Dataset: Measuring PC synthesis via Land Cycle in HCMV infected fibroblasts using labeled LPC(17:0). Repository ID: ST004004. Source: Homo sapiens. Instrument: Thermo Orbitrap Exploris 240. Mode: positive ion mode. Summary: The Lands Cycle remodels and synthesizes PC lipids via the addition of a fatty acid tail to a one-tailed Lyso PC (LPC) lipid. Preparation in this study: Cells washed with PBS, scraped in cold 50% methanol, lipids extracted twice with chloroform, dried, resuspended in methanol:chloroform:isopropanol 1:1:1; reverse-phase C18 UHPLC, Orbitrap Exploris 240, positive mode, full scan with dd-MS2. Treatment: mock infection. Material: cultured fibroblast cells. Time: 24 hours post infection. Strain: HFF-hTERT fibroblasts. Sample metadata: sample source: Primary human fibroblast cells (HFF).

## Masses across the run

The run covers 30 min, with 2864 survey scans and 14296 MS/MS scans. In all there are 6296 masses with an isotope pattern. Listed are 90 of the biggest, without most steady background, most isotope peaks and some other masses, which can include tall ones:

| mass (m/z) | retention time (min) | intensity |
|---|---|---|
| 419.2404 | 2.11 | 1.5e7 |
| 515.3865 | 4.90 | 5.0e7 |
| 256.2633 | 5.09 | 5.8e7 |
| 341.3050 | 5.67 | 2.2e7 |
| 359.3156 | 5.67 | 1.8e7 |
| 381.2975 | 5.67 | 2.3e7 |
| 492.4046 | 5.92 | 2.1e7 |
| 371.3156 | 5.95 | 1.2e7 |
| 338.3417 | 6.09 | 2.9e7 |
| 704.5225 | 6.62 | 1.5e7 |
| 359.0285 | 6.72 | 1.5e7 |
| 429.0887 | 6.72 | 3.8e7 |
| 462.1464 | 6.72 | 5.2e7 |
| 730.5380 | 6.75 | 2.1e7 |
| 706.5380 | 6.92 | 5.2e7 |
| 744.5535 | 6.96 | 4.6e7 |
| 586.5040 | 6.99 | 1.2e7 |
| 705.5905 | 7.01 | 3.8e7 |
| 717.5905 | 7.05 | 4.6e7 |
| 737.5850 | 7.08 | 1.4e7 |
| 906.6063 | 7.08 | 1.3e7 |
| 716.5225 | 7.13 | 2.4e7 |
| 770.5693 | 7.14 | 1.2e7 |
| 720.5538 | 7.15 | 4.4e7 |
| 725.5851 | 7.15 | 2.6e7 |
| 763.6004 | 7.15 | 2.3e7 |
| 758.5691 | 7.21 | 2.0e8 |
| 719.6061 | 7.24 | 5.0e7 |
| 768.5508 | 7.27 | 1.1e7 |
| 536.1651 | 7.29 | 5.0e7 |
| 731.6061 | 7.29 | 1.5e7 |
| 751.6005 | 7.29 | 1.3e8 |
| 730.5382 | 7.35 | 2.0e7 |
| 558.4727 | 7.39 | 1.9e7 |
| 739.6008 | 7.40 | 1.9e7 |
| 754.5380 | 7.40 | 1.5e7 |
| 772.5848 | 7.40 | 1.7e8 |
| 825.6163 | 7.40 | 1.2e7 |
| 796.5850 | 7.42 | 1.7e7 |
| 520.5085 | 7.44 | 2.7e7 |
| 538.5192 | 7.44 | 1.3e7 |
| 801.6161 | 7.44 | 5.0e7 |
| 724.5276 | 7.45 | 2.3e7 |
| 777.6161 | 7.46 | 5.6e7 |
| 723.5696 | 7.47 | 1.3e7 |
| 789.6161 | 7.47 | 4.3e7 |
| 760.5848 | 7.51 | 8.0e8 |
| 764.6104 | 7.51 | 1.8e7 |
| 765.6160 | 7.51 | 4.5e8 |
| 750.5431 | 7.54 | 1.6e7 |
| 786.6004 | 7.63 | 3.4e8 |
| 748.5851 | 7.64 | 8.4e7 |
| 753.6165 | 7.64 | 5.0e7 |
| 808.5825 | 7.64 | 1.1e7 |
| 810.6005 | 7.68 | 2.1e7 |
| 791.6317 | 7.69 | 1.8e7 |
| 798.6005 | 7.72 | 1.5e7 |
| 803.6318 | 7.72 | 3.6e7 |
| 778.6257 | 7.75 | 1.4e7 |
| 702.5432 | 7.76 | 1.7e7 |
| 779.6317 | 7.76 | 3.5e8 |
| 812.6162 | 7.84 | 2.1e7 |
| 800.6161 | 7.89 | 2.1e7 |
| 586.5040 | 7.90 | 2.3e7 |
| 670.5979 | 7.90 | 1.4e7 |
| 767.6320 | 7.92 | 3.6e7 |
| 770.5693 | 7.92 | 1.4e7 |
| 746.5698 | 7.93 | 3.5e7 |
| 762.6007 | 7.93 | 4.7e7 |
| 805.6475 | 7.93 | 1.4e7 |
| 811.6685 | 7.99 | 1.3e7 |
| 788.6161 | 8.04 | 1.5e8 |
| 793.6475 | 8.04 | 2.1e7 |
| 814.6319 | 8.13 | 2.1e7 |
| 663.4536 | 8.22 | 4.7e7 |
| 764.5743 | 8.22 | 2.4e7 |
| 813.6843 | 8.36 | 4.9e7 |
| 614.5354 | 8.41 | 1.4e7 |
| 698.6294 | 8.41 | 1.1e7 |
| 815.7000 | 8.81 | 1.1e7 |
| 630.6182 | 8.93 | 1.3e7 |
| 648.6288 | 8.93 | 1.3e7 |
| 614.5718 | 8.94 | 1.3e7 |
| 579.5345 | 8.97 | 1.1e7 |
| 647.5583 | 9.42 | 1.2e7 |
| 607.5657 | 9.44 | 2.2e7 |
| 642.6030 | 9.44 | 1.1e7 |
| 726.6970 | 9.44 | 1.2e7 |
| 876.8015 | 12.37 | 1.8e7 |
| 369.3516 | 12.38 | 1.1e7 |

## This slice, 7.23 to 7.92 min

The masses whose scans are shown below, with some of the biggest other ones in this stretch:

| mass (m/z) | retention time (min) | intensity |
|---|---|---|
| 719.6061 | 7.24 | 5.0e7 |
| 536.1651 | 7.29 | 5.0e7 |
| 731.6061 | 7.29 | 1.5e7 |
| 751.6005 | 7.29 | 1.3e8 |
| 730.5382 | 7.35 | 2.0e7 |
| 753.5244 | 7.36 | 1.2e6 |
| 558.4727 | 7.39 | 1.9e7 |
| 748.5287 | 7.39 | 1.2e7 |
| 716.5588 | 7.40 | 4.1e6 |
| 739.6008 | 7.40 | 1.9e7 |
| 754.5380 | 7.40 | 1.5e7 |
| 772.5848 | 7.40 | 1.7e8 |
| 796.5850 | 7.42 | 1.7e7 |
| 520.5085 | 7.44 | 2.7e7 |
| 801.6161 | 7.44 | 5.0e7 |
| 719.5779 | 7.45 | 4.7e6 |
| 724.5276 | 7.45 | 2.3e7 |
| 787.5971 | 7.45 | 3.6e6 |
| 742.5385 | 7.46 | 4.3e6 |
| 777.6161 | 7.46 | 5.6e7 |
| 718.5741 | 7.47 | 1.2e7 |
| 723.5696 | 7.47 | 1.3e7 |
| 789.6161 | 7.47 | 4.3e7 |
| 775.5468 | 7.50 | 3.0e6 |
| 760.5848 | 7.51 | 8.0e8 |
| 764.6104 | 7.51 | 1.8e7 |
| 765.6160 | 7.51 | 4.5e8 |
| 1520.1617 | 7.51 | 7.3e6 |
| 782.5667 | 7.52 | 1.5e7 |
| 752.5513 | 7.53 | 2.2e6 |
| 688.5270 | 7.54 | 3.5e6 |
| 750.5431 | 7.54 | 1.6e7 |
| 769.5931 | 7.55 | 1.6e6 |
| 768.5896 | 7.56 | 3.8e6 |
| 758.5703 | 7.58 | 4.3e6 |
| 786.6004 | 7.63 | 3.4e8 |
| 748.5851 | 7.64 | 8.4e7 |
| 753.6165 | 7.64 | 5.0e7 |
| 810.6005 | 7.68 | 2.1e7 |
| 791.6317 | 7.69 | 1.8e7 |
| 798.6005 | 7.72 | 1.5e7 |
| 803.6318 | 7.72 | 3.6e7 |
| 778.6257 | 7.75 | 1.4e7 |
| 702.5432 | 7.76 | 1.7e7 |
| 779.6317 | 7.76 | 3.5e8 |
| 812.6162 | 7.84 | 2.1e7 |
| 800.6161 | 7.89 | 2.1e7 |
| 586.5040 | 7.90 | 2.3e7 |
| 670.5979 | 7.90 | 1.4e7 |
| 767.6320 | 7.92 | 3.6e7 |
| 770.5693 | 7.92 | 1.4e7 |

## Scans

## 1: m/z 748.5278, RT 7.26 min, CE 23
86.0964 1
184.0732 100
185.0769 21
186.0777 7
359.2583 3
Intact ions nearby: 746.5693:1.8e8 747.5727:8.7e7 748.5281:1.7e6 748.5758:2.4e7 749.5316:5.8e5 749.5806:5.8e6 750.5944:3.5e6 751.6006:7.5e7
Ion formula probably C43H75NO7P+. The spectrum may be mixed.
Peak assignments: 184.0732: C5H15NO4P+

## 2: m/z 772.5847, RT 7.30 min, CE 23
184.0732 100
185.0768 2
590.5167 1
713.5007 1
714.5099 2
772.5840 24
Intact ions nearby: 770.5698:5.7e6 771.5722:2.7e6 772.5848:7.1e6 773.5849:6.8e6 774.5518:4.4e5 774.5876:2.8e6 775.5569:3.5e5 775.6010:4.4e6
The ion is C43H83NO8P+. Confidence 0.97. Class: Glycerophospholipids.
Peak assignments: 772.5840: C43H83NO8P+ (precursor); 184.0732: C5H15NO4P+

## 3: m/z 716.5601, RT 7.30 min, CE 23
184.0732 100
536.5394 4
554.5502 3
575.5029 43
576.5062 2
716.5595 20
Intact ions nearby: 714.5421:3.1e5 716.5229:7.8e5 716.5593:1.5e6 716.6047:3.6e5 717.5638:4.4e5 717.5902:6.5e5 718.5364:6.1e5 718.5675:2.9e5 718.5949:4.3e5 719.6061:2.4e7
Lipid: PC O-32:2 (C40H78NO7P, [M+H]+).
Peak assignments: 716.5595: C40H79NO7P+ (precursor); 575.5029: C37H67O4+; 536.5394: C35H70NO2+; 184.0732: C5H15NO4P+

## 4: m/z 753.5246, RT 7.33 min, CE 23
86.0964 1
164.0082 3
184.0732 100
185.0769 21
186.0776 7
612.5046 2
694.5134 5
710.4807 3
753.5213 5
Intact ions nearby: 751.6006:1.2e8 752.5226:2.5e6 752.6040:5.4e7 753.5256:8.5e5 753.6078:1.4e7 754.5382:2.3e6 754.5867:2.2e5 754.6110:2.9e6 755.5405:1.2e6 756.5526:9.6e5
Likely the lipid PC 34:5 (C42H74NO8P, [M+H]+). What was isolated is the M+1 isotope of that ion. Confidence 0.75. The spectrum may be mixed.

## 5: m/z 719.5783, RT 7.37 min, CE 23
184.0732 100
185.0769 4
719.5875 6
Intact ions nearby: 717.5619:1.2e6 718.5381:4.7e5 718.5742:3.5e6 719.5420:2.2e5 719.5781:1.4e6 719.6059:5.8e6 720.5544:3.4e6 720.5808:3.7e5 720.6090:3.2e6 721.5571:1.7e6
Likely the lipid PC O-32:1 (C40H80NO7P, [M+H]+). What was isolated is the M+1 isotope of that ion. Confidence 0.81. The spectrum may be mixed.

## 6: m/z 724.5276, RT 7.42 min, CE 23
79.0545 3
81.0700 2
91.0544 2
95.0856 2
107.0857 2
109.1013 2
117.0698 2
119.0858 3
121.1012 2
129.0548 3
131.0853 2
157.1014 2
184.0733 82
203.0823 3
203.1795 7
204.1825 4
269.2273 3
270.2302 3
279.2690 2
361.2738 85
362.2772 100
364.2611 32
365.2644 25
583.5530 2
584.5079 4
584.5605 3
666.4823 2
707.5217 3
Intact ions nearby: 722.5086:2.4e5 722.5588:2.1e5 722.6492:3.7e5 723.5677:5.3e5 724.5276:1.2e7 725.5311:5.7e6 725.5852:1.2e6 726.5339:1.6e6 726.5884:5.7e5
The ion is C41H75NO7P+. Confidence 0.99. Class: Glycerophospholipids.
Peak assignments: 364.2611: C18H39NO4P+; 361.2738: C23H37O3+; 203.1795: C15H23+; 184.0733: C5H15NO4P+

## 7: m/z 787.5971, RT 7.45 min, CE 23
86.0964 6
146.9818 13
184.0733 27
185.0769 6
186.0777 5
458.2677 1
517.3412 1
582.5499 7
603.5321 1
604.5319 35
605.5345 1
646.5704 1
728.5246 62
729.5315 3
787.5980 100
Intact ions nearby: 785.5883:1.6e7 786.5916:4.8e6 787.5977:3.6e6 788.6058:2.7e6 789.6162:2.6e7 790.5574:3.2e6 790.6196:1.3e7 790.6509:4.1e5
Precursor loses C3H9N to 728.5246.

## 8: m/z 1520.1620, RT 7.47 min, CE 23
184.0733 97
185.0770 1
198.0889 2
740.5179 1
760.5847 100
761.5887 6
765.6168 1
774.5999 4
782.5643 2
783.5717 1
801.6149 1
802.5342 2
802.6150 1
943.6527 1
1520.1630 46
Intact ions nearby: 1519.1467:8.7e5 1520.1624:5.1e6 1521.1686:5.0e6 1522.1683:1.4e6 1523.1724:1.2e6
The ion is C84H165N2O16P2+. Another ion of the same compound would help confirm this.

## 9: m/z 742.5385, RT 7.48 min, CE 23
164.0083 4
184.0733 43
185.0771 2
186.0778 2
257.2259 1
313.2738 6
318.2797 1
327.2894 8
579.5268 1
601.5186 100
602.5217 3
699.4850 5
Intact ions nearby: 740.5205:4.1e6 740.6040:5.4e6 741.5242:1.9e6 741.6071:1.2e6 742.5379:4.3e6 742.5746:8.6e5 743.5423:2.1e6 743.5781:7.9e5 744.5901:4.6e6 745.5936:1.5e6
The ion is C41H77NO8P+. Confidence 1.00. Class: Glycerophospholipids.
Peak assignments: 601.5186: C39H69O4+; 327.2894: C20H39O3+; 313.2738: C19H37O3+; 184.0733: C5H15NO4P+

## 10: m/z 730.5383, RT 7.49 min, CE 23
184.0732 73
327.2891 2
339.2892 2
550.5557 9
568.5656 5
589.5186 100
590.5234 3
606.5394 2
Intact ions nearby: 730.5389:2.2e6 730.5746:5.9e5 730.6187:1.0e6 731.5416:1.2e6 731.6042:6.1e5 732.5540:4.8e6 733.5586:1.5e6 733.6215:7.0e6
The ion is C40H77NO8P+. Confidence 1.00. Class: Glycerophospholipids.
Peak assignments: 589.5186: C38H69O4+; 568.5656: C36H74NO3+; 550.5557: C36H72NO2+; 184.0732: C5H15NO4P+

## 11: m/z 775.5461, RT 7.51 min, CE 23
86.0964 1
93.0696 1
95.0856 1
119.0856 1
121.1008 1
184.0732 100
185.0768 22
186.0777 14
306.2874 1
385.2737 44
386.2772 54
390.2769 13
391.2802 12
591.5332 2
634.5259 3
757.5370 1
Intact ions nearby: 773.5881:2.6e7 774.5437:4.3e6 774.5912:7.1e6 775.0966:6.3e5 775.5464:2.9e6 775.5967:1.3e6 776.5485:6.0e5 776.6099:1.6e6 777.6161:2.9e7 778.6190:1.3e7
The ion is C45H77NO7P+. Confidence 0.98. Class: Glycerophospholipids. What was isolated is the M+1 isotope of that ion.

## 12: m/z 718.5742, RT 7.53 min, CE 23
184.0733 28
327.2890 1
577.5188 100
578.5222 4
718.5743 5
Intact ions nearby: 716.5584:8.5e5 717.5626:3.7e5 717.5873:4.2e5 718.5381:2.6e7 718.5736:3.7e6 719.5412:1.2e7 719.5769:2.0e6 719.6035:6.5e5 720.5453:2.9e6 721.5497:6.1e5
A weak lead: PC O-32:1, C40H80NO7P, [M+H]+. Confidence 0.67. The spectrum may be mixed.
Peak assignments: 718.5743: C40H81NO7P+ (precursor); 577.5188: C37H69O4+; 184.0733: C5H15NO4P+

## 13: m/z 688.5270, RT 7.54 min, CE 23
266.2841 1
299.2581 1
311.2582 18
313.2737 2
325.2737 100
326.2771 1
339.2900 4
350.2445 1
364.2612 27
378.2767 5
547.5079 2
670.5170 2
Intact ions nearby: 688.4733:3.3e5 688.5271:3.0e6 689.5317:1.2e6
Ion C38H75NO7P+, likely [M+H]+ of C38H74NO7P; structure open. Confidence 0.97. Class: Glycerophospholipids.
Peak assignments: 378.2767: C19H41NO4P+; 364.2612: C18H39NO4P+; 325.2737: C20H37O3+; 311.2582: C19H35O3+

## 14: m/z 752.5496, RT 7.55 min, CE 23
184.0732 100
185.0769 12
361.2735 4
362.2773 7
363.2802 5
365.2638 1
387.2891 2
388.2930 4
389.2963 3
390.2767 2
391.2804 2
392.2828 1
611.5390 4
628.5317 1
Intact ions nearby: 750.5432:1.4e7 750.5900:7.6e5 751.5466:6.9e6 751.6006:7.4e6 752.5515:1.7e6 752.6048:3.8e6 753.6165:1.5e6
Ion formula probably C43H77NO7P+. What was isolated is the M+2 isotope of that ion. Confidence 0.77. The spectrum may be mixed.

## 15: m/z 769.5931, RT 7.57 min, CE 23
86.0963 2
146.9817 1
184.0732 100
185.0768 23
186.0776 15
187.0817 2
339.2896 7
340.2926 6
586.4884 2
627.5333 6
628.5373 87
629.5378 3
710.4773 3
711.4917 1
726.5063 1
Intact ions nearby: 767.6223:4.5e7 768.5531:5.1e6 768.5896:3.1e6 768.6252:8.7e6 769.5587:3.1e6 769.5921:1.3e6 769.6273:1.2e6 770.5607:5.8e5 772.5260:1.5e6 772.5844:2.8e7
The ion is C44H83NO7P+. What was isolated is the M+1 isotope of that ion. The spectrum may be mixed.

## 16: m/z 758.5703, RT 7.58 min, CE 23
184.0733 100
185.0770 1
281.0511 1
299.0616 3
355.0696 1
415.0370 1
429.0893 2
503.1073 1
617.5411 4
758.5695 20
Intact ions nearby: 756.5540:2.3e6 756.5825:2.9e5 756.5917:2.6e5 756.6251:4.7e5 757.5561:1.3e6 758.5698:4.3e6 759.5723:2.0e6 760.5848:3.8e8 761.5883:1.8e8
Level 3: PC 34:2 | C42H80NO8P | [M+H]+. Only the total of carbons and double bonds is known.
Peak assignments: 758.5695: C42H81NO8P+ (precursor); 184.0733: C5H15NO4P+

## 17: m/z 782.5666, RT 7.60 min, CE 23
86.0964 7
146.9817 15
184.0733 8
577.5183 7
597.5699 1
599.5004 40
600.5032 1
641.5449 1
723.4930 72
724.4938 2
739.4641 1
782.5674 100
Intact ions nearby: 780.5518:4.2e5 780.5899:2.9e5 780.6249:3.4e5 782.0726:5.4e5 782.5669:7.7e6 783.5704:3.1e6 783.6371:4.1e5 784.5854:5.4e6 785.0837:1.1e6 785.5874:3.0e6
[M+Na]+ of PC 34:1, C42H82NO8P. Confidence 0.93.
Peak assignments: 782.5674: C42H82NNaO8P+ (precursor); 723.4930: C39H73NaO8P+ (C3H9N lost); 599.5004: C37H68NaO4+; 577.5183: C37H69O4+; 146.9817: C2H5NaO4P+; 86.0964: C5H12N+

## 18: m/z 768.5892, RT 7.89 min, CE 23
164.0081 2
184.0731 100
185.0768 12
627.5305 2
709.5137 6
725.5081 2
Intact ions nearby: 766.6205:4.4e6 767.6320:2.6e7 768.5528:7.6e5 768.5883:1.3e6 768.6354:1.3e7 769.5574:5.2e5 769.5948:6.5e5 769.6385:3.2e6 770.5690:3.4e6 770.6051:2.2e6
[M+H]+ of PC O-36:4, C44H82NO7P. Confidence 0.92.
Peak assignments: 184.0731: C5H15NO4P+

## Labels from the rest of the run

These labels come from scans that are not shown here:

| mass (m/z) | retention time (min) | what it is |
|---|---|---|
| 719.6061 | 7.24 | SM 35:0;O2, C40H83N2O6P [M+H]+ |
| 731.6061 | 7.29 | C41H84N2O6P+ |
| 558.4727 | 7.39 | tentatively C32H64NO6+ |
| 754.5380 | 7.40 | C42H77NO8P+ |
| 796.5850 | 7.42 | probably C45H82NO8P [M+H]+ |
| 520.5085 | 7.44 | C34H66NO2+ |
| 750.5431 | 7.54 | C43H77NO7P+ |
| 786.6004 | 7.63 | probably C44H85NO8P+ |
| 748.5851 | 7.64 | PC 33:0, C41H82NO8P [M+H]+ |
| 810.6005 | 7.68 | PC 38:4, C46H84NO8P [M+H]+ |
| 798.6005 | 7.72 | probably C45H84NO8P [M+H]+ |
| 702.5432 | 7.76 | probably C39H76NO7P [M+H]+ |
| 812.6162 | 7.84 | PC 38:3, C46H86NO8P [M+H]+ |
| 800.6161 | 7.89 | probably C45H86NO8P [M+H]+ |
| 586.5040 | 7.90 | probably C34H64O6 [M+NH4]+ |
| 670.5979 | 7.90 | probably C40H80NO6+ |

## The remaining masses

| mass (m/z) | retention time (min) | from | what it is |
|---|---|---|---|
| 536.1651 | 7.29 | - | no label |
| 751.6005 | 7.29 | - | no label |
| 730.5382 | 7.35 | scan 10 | C40H77NO8P+ |
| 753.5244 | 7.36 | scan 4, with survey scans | probably an isotope peak of 752.5216 |
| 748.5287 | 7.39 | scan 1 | tentatively C43H75NO7P+ (the spectrum may be mixed) |
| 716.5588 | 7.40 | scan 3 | PC O-32:2, C40H78NO7P [M+H]+ |
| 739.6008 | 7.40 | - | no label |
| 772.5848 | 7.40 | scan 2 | C43H83NO8P+ |
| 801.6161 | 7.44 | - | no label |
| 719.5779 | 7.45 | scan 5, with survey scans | probably an isotope peak of 718.5741 |
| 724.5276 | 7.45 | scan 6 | C41H75NO7P+ |
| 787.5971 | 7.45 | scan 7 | no label |
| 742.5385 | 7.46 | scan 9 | C41H77NO8P+ |
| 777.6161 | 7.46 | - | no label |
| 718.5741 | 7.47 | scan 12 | tentatively PC O-32:1, C40H80NO7P [M+H]+ (the spectrum may be mixed) |
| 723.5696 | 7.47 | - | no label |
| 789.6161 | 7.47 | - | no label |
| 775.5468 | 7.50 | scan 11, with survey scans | probably an isotope peak of 774.5443 |
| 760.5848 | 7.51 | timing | probably [M+H]+ of the molecule that gives 782.5667 (PC 34:1) |
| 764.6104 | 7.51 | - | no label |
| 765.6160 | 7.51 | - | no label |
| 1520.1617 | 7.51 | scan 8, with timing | probably [2M+H]+ of the molecule that gives 782.5667 (PC 34:1) |
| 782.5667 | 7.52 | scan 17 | PC 34:1, C42H82NO8P [M+Na]+ |
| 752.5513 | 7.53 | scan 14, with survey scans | probably an isotope peak of 750.5431 |
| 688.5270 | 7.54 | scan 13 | probably C38H74NO7P [M+H]+ |
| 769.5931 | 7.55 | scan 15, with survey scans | probably an isotope peak of 768.5896 |
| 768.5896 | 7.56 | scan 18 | PC O-36:4, C44H82NO7P [M+H]+ |
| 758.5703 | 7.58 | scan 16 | PC 34:2, C42H80NO8P [M+H]+ |
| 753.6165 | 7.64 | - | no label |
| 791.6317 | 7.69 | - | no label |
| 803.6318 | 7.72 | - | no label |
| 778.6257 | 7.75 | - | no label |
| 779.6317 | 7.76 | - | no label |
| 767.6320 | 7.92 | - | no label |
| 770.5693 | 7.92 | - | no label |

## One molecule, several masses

- At 7.52 min, 3 masses probably come from one molecule, PC 34:1 (C42H82NO8P): 782.5667 [M+Na]+, 760.5848 [M+H]+ and 1520.1617 [2M+H]+.